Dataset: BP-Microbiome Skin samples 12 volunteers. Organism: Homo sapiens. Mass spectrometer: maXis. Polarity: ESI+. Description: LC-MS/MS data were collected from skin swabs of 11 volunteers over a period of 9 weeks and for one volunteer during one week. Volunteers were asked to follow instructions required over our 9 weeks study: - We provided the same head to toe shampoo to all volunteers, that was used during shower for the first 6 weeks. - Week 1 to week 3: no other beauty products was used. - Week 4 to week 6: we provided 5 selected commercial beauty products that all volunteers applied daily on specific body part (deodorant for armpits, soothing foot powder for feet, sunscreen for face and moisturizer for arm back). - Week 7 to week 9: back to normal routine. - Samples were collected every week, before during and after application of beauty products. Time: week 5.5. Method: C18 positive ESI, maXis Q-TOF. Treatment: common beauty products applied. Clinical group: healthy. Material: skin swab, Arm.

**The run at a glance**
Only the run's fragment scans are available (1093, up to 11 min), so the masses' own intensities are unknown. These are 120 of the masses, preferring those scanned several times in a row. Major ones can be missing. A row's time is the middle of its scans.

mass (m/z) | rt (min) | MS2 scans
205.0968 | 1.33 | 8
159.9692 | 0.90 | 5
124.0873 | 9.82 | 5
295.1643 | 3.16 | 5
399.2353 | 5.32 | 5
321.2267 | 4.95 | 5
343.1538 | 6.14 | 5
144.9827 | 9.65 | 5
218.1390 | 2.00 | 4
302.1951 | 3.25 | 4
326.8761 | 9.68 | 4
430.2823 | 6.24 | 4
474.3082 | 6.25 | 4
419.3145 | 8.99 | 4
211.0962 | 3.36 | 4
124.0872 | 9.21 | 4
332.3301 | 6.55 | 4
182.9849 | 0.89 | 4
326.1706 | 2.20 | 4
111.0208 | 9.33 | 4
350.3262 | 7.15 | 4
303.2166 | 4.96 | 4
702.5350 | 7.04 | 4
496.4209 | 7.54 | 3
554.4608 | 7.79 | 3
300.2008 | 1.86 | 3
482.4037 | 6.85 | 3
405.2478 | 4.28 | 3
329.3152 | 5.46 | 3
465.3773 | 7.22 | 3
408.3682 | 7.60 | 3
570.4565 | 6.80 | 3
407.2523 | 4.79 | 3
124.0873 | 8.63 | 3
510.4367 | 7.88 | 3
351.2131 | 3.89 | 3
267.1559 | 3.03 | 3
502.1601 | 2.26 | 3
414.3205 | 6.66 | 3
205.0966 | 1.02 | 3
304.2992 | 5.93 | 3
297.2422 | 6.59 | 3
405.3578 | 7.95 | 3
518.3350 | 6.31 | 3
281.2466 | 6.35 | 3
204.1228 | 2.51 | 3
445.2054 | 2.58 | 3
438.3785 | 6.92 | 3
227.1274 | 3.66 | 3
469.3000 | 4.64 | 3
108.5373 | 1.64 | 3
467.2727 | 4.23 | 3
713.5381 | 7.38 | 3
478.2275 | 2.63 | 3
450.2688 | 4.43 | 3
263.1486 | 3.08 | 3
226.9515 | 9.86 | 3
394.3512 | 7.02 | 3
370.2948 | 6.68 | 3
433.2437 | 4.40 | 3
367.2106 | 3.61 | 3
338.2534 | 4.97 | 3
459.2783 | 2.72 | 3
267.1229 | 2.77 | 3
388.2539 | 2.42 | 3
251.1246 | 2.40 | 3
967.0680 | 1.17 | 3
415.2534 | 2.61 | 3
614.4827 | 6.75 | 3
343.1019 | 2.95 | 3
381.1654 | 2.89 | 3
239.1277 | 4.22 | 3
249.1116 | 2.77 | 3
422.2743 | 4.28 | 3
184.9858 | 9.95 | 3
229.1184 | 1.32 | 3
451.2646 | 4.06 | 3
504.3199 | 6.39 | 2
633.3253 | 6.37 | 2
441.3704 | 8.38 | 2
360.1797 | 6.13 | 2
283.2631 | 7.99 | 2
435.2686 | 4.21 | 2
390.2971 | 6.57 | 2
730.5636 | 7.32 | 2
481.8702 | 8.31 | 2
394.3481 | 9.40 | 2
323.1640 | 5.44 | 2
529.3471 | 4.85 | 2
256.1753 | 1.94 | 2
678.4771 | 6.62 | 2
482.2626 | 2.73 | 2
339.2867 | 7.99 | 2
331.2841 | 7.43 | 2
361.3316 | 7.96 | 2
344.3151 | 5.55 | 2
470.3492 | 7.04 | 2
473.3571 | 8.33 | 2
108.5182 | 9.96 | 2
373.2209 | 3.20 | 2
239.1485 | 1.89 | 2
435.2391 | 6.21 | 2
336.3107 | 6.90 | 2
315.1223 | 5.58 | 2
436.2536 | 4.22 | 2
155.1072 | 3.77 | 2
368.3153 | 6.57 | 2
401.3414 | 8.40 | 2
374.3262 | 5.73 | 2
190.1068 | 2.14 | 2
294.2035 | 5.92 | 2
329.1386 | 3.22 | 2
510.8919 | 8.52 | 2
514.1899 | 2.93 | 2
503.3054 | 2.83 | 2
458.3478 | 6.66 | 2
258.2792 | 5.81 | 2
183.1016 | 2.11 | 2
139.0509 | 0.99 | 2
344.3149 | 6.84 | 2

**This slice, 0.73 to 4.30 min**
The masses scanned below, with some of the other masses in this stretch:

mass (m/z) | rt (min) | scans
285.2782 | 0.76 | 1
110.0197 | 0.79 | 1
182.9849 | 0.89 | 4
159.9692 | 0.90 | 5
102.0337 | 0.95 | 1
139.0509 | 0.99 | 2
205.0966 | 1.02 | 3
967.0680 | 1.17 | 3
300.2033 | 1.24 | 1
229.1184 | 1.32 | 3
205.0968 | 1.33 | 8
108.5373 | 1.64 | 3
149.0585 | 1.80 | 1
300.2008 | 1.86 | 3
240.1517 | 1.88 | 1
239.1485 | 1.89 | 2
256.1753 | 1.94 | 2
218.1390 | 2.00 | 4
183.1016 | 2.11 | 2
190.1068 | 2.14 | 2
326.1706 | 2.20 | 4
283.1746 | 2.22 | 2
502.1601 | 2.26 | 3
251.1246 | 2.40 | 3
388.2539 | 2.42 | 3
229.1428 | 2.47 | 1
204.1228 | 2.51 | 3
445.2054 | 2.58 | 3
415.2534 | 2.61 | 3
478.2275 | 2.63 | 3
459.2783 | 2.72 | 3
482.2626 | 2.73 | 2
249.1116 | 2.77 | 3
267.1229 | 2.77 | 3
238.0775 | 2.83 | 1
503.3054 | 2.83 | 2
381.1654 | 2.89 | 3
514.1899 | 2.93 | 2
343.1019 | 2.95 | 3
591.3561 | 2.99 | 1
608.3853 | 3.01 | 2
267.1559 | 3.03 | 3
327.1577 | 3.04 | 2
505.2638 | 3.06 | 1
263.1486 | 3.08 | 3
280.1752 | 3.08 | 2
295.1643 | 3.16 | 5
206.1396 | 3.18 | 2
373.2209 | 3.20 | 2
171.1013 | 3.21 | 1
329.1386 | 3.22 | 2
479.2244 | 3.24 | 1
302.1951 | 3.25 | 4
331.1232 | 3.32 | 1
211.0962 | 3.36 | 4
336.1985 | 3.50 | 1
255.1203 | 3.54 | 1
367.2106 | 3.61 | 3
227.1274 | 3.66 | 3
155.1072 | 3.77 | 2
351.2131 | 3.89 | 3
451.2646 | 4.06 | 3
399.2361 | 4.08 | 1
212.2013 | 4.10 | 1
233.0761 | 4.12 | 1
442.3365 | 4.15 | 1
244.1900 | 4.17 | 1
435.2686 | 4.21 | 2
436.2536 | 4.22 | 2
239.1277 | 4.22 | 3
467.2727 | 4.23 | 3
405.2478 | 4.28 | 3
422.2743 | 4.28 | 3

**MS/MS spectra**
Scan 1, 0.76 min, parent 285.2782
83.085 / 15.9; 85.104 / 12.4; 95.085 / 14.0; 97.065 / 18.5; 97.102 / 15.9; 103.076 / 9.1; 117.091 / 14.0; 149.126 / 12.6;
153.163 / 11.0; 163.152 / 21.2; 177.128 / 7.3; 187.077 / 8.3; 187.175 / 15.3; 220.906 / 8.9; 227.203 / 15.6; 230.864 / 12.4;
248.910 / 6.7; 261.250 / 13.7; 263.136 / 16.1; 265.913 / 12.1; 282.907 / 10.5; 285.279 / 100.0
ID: Ion formula probably C18H37O2+. A better scan would help confirm this.

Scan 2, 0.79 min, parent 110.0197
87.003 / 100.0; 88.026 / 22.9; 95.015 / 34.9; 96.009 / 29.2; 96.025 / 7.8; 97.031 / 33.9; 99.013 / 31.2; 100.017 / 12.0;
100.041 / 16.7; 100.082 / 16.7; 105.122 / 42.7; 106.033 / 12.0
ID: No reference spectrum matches. Formula: undetermined.

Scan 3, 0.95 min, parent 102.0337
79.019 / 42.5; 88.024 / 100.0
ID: Ion formula probably C7H4N+. May be an in-source fragment. Much of the strong signal is not assigned to this ion.

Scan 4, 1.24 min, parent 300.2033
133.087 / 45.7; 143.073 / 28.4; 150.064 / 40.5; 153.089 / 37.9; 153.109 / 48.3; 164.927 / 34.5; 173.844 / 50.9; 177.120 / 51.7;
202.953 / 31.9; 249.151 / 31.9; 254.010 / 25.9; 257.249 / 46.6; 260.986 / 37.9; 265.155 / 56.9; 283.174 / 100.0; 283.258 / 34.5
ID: Ion formula probably C12H30NO7+. The call may need more than this one scan. Much of the strong signal is not assigned to this ion.

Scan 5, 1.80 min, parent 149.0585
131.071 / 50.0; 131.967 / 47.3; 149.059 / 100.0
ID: Ion formula probably C9H9O2+. May be an in-source fragment.

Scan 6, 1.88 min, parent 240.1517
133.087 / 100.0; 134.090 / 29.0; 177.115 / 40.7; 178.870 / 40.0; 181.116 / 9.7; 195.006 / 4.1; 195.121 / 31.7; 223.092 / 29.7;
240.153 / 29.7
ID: The ion is C10H23O6+. The selected precursor is its M+1 isotope peak.

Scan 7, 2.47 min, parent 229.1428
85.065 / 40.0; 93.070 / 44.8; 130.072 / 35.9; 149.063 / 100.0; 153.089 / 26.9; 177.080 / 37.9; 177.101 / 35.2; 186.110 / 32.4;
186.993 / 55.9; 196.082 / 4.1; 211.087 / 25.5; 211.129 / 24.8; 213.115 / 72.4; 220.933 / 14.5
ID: Ion formula probably C12H21O4+. A better scan would help confirm this. Much of the strong signal is not assigned to this ion.

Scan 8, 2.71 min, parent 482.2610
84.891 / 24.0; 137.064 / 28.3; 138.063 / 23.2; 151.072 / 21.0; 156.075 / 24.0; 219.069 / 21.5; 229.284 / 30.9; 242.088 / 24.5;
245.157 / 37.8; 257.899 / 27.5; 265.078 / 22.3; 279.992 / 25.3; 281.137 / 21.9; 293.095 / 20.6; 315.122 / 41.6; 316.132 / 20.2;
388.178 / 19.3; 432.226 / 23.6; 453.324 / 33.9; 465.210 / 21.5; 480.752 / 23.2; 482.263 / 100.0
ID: Ion formula probably C21H40NO11+. The call may need more than this one scan.

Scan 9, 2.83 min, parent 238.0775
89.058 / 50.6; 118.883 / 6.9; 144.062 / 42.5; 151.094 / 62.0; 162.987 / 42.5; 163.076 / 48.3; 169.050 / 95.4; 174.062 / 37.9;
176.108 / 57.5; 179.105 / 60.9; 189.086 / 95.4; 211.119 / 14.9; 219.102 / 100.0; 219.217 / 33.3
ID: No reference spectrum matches. Formula: undetermined. Neutral losses: CH2O2 + H2O to 174.062. By mass alone: 89.058 C4H9O2+.

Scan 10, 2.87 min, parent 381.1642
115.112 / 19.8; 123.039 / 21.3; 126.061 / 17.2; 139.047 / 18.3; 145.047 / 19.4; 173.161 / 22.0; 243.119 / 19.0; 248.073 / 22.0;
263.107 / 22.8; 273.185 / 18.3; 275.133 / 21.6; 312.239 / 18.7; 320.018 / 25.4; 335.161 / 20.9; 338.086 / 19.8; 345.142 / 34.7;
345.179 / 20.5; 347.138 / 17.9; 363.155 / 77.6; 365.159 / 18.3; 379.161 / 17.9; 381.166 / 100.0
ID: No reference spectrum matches. Formula: undetermined. Neutral losses: H2O to 363.155, 2 H2O to 345.142.

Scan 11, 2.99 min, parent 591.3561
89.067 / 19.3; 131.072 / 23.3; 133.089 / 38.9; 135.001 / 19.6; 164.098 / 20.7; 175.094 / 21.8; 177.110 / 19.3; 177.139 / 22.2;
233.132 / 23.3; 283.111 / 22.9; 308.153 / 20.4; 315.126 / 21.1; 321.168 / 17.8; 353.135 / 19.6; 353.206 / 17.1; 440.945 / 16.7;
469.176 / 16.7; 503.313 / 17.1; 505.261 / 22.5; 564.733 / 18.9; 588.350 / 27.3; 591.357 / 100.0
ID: The ion is C26H55O14+. A better scan would help confirm this. Much of the strong signal is not assigned to this ion.

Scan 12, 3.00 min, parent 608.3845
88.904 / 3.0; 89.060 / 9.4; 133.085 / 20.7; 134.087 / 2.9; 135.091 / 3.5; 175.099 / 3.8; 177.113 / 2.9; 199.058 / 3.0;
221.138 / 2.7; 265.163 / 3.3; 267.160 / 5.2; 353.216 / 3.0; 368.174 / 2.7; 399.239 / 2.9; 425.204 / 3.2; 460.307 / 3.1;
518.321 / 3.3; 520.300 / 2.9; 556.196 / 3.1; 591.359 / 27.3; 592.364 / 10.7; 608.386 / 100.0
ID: C26H54O14, seen as [M+NH4]+; assigned to HO-PEG13-OH, OCCOCCOCCOCCOCCOCCOCCOCCOCCOCCOCCOCCOCCO. Estimated probability 1.00. Likely class: Organooxygen compounds.
Assigned peaks:
  89.060 C4H9O2+ (*CCOCCO)
  133.085 C6H13O3+ (*CCOCCOCCO)
  177.113 C8H17O4+ (*CCOCCOCCOCCO)
  199.058 C9H11O5+
  221.138 C10H21O5+ (*CCOCCOCCOCCOCCO)
  265.163 C12H25O6+ (*CCOCCOCCOCCOCCOCCO)
  267.160 C15H23O4+
  518.321 C22H48NO12+
  520.300 C21H46NO13+
  591.359 C26H55O14+
  608.386 C26H58NO14+ (precursor)
Structure candidates for C26H54O14 [M+NH4]+, most likely first:
  HO-PEG13-OH, OCCOCCOCCOCCOCCOCCOCCOCCOCCOCCOCCOCCOCCO 100%
  none of these 0%

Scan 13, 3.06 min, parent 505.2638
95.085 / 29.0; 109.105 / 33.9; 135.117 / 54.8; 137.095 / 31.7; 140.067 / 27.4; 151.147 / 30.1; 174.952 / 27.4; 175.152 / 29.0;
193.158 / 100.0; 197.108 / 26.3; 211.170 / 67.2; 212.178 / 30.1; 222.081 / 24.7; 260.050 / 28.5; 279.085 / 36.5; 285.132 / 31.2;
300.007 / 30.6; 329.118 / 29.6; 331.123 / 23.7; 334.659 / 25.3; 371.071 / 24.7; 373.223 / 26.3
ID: The ion is C24H41O11+.

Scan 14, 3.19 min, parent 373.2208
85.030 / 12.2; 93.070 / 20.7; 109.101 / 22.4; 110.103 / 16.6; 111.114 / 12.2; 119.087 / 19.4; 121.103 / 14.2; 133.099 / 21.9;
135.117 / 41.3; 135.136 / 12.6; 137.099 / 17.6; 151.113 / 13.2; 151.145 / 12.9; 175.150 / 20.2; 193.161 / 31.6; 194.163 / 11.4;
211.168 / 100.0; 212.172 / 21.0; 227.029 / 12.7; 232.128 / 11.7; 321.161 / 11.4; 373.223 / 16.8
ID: Ion C19H33O7+, likely [M+H]+ of C19H32O7; structure open.

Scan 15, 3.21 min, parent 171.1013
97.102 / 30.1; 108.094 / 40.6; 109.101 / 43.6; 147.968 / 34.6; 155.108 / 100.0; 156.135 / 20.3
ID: Ion formula probably C9H15O3+.

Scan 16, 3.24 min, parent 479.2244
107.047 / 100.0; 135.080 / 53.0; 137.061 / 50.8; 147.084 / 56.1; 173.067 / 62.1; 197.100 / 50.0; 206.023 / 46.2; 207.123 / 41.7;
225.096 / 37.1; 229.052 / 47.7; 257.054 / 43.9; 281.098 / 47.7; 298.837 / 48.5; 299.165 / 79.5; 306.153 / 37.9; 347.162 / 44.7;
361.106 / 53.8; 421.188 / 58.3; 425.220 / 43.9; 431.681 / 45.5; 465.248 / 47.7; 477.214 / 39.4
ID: Ion formula probably C25H35O9+. A better scan would help confirm this. Much of the strong signal is not assigned to this ion.

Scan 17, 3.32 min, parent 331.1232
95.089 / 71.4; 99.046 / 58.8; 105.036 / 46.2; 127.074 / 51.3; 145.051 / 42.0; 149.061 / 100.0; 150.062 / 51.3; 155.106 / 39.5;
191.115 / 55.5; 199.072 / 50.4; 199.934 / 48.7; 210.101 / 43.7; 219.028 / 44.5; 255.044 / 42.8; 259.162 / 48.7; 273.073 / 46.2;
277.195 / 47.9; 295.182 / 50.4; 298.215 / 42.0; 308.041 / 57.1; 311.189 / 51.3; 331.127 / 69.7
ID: Ion formula probably C15H20N2NaO5+. This ion alone may not settle the call.

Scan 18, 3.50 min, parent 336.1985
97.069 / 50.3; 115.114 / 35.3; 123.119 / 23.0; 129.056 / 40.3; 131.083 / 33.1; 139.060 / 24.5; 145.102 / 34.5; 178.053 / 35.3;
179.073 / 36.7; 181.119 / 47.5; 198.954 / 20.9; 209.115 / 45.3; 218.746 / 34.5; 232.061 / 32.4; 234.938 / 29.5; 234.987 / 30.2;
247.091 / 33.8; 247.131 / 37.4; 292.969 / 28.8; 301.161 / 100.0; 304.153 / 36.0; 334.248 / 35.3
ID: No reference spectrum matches. Formula: undetermined. Neutral losses: H2O + NH3 to 301.161. By mass alone: 145.102 C11H13+.

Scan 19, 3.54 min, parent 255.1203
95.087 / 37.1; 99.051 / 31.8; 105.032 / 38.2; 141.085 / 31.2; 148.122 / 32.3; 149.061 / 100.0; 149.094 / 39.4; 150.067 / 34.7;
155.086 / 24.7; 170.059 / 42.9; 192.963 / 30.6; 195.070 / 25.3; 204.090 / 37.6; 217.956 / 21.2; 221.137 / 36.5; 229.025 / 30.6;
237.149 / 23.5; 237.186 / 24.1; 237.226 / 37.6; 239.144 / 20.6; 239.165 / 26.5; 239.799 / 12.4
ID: Ion formula probably C13H19O5+. The call may need more than this one scan. Much of the strong signal is not assigned to this ion.

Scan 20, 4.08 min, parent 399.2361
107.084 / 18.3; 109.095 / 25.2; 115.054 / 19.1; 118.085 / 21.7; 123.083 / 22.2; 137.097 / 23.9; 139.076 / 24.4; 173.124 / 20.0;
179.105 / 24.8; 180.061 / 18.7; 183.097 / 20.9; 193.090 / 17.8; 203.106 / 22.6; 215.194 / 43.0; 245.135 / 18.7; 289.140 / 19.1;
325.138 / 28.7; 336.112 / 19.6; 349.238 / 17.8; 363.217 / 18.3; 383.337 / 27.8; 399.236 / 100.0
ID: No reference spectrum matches. Formula: undetermined. By mass alone: 118.085 C5H12NO2+, 115.054 C9H7+.

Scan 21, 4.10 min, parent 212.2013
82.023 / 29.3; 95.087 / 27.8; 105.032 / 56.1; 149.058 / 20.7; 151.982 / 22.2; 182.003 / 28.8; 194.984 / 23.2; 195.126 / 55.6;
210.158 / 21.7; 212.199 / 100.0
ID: Ion formula probably C13H26NO+. A better scan would help confirm this. Much of the strong signal is not assigned to this ion.

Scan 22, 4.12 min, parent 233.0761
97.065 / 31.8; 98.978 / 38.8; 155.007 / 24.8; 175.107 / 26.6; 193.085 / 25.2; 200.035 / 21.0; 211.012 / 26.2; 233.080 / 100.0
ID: Ion formula probably C11H14NaO4+. A better scan would help confirm this.

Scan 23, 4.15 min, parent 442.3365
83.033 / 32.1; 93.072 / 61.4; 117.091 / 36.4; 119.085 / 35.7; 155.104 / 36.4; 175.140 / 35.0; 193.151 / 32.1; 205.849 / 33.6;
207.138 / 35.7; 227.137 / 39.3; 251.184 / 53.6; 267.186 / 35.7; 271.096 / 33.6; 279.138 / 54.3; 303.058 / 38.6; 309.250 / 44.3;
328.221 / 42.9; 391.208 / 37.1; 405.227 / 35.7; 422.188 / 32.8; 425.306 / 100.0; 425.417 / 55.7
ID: Ion formula probably C21H48NO8+. This ion alone may not settle the call. Much of the strong signal is not assigned to this ion.

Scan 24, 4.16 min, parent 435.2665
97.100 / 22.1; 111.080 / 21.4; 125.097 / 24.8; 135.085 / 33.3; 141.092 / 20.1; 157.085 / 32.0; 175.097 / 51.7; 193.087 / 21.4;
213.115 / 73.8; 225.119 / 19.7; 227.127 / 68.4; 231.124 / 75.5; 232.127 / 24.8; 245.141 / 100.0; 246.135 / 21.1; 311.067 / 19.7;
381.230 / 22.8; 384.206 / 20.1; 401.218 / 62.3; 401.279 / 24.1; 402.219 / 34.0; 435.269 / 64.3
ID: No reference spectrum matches. Formula: undetermined. Neutral losses: H2S to 401.279. By mass alone: 97.100 C7H13+.

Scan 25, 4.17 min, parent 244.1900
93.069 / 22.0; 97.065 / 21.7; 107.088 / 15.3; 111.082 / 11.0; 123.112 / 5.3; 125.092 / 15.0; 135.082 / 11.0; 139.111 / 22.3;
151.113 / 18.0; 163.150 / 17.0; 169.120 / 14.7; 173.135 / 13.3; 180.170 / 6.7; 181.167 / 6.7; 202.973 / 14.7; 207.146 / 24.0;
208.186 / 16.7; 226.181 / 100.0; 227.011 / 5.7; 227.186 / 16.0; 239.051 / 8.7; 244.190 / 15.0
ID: The ion is C13H26NO3+.

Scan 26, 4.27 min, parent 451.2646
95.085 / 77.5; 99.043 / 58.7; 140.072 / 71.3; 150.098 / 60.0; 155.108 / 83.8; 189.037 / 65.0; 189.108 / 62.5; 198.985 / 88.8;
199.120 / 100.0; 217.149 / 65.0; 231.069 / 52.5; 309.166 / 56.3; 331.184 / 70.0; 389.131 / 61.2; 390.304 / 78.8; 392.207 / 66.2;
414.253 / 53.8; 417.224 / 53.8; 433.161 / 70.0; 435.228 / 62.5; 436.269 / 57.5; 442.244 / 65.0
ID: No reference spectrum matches. Formula: undetermined. By mass alone: 155.108 C9H15O2+, 140.072 C7H10NO2+.

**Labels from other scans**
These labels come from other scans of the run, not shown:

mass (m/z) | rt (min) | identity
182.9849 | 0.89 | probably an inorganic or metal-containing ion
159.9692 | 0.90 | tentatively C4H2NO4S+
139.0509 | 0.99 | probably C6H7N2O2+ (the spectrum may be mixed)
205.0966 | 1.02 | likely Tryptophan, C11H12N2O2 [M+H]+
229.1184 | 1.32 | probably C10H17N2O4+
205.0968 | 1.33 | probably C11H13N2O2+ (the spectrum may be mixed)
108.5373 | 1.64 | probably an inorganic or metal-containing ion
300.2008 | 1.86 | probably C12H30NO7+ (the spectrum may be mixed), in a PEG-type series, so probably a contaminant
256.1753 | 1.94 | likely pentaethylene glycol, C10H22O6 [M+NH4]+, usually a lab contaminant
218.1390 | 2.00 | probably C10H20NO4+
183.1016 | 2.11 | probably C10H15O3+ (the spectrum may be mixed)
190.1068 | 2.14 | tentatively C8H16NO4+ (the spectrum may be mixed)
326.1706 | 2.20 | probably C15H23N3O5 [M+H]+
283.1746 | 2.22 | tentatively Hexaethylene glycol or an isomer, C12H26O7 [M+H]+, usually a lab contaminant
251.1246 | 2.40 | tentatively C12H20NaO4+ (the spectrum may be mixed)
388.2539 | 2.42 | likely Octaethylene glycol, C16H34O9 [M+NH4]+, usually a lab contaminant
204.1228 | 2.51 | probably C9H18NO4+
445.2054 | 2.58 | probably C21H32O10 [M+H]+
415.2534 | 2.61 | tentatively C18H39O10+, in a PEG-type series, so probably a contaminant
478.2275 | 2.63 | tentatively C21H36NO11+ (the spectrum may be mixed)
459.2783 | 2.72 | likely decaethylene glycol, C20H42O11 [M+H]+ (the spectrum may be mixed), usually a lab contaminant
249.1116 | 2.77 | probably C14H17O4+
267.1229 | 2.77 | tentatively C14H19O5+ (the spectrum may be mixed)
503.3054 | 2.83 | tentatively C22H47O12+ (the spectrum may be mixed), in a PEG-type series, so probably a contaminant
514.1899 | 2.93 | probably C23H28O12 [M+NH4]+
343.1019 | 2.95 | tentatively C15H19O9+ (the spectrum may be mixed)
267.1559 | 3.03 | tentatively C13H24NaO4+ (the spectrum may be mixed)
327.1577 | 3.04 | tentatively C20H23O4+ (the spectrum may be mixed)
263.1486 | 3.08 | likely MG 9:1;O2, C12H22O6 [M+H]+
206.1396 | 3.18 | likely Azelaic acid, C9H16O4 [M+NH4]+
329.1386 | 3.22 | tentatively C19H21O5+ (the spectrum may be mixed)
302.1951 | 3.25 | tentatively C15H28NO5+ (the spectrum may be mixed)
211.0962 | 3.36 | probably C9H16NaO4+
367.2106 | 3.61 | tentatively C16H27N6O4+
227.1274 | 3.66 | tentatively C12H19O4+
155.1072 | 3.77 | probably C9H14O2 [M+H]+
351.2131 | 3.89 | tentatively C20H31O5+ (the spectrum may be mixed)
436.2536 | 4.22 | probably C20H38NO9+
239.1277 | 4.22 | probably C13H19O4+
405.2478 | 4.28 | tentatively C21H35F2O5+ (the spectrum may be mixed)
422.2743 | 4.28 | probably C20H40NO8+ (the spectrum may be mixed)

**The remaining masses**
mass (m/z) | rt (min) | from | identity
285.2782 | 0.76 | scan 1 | tentatively C18H37O2+
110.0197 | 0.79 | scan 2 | unknown
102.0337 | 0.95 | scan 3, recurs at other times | tentatively C7H4N+ (the spectrum may be mixed) (perhaps background, or a peak's tail)
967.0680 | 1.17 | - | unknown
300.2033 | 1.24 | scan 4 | tentatively C12H30NO7+ (the spectrum may be mixed)
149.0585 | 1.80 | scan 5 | tentatively C9H9O2+
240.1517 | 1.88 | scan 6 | perhaps an isotope peak of C10H23O6+
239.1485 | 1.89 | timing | probably [M+H]+ of the molecule that gives 256.1753 (likely pentaethylene glycol), usually a lab contaminant
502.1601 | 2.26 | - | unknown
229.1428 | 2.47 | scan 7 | tentatively C12H21O4+ (the spectrum may be mixed)
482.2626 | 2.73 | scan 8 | tentatively C21H40NO11+, in a PEG-type series, so probably a contaminant
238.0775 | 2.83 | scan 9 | unknown
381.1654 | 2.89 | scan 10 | unknown
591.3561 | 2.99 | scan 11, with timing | probably [M+H]+ of the molecule that gives 608.3853 (HO-PEG13-OH), usually a lab contaminant
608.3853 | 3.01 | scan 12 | HO-PEG13-OH, C26H54O14 [M+NH4]+, usually a lab contaminant
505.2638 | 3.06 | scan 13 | probably C24H41O11+
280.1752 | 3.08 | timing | probably [M+NH4]+ of the molecule that gives 263.1486 (likely MG 9:1;O2)
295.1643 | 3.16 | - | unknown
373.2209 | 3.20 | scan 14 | probably C19H32O7 [M+H]+
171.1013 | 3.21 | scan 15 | tentatively C9H15O3+
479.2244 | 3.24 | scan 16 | tentatively C25H35O9+ (the spectrum may be mixed)
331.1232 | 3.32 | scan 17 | tentatively C15H20N2NaO5+
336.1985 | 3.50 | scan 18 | unknown
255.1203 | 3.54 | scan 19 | tentatively C13H19O5+ (the spectrum may be mixed)
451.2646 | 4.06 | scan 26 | unknown
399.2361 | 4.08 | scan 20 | unknown
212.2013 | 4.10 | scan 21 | tentatively C13H26NO+ (the spectrum may be mixed)
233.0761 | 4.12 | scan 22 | tentatively C11H14NaO4+
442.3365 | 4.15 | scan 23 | tentatively C21H48NO8+ (the spectrum may be mixed)
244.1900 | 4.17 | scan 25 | probably C13H26NO3+
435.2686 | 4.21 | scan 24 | unknown
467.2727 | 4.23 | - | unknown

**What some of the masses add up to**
- At 1.94 min, 2 masses probably come from one molecule, likely pentaethylene glycol (C10H22O6), usually a lab contaminant: 256.1753 [M+NH4]+ and 239.1485 [M+H]+.
- At 3.01 min, 2 masses probably come from one molecule, HO-PEG13-OH (C26H54O14), usually a lab contaminant: 608.3853 [M+NH4]+ and 591.3561 [M+H]+.
- At 3.08 min, 2 masses probably come from one molecule, likely MG 9:1;O2 (C12H22O6): 263.1486 [M+H]+ and 280.1752 [M+NH4]+.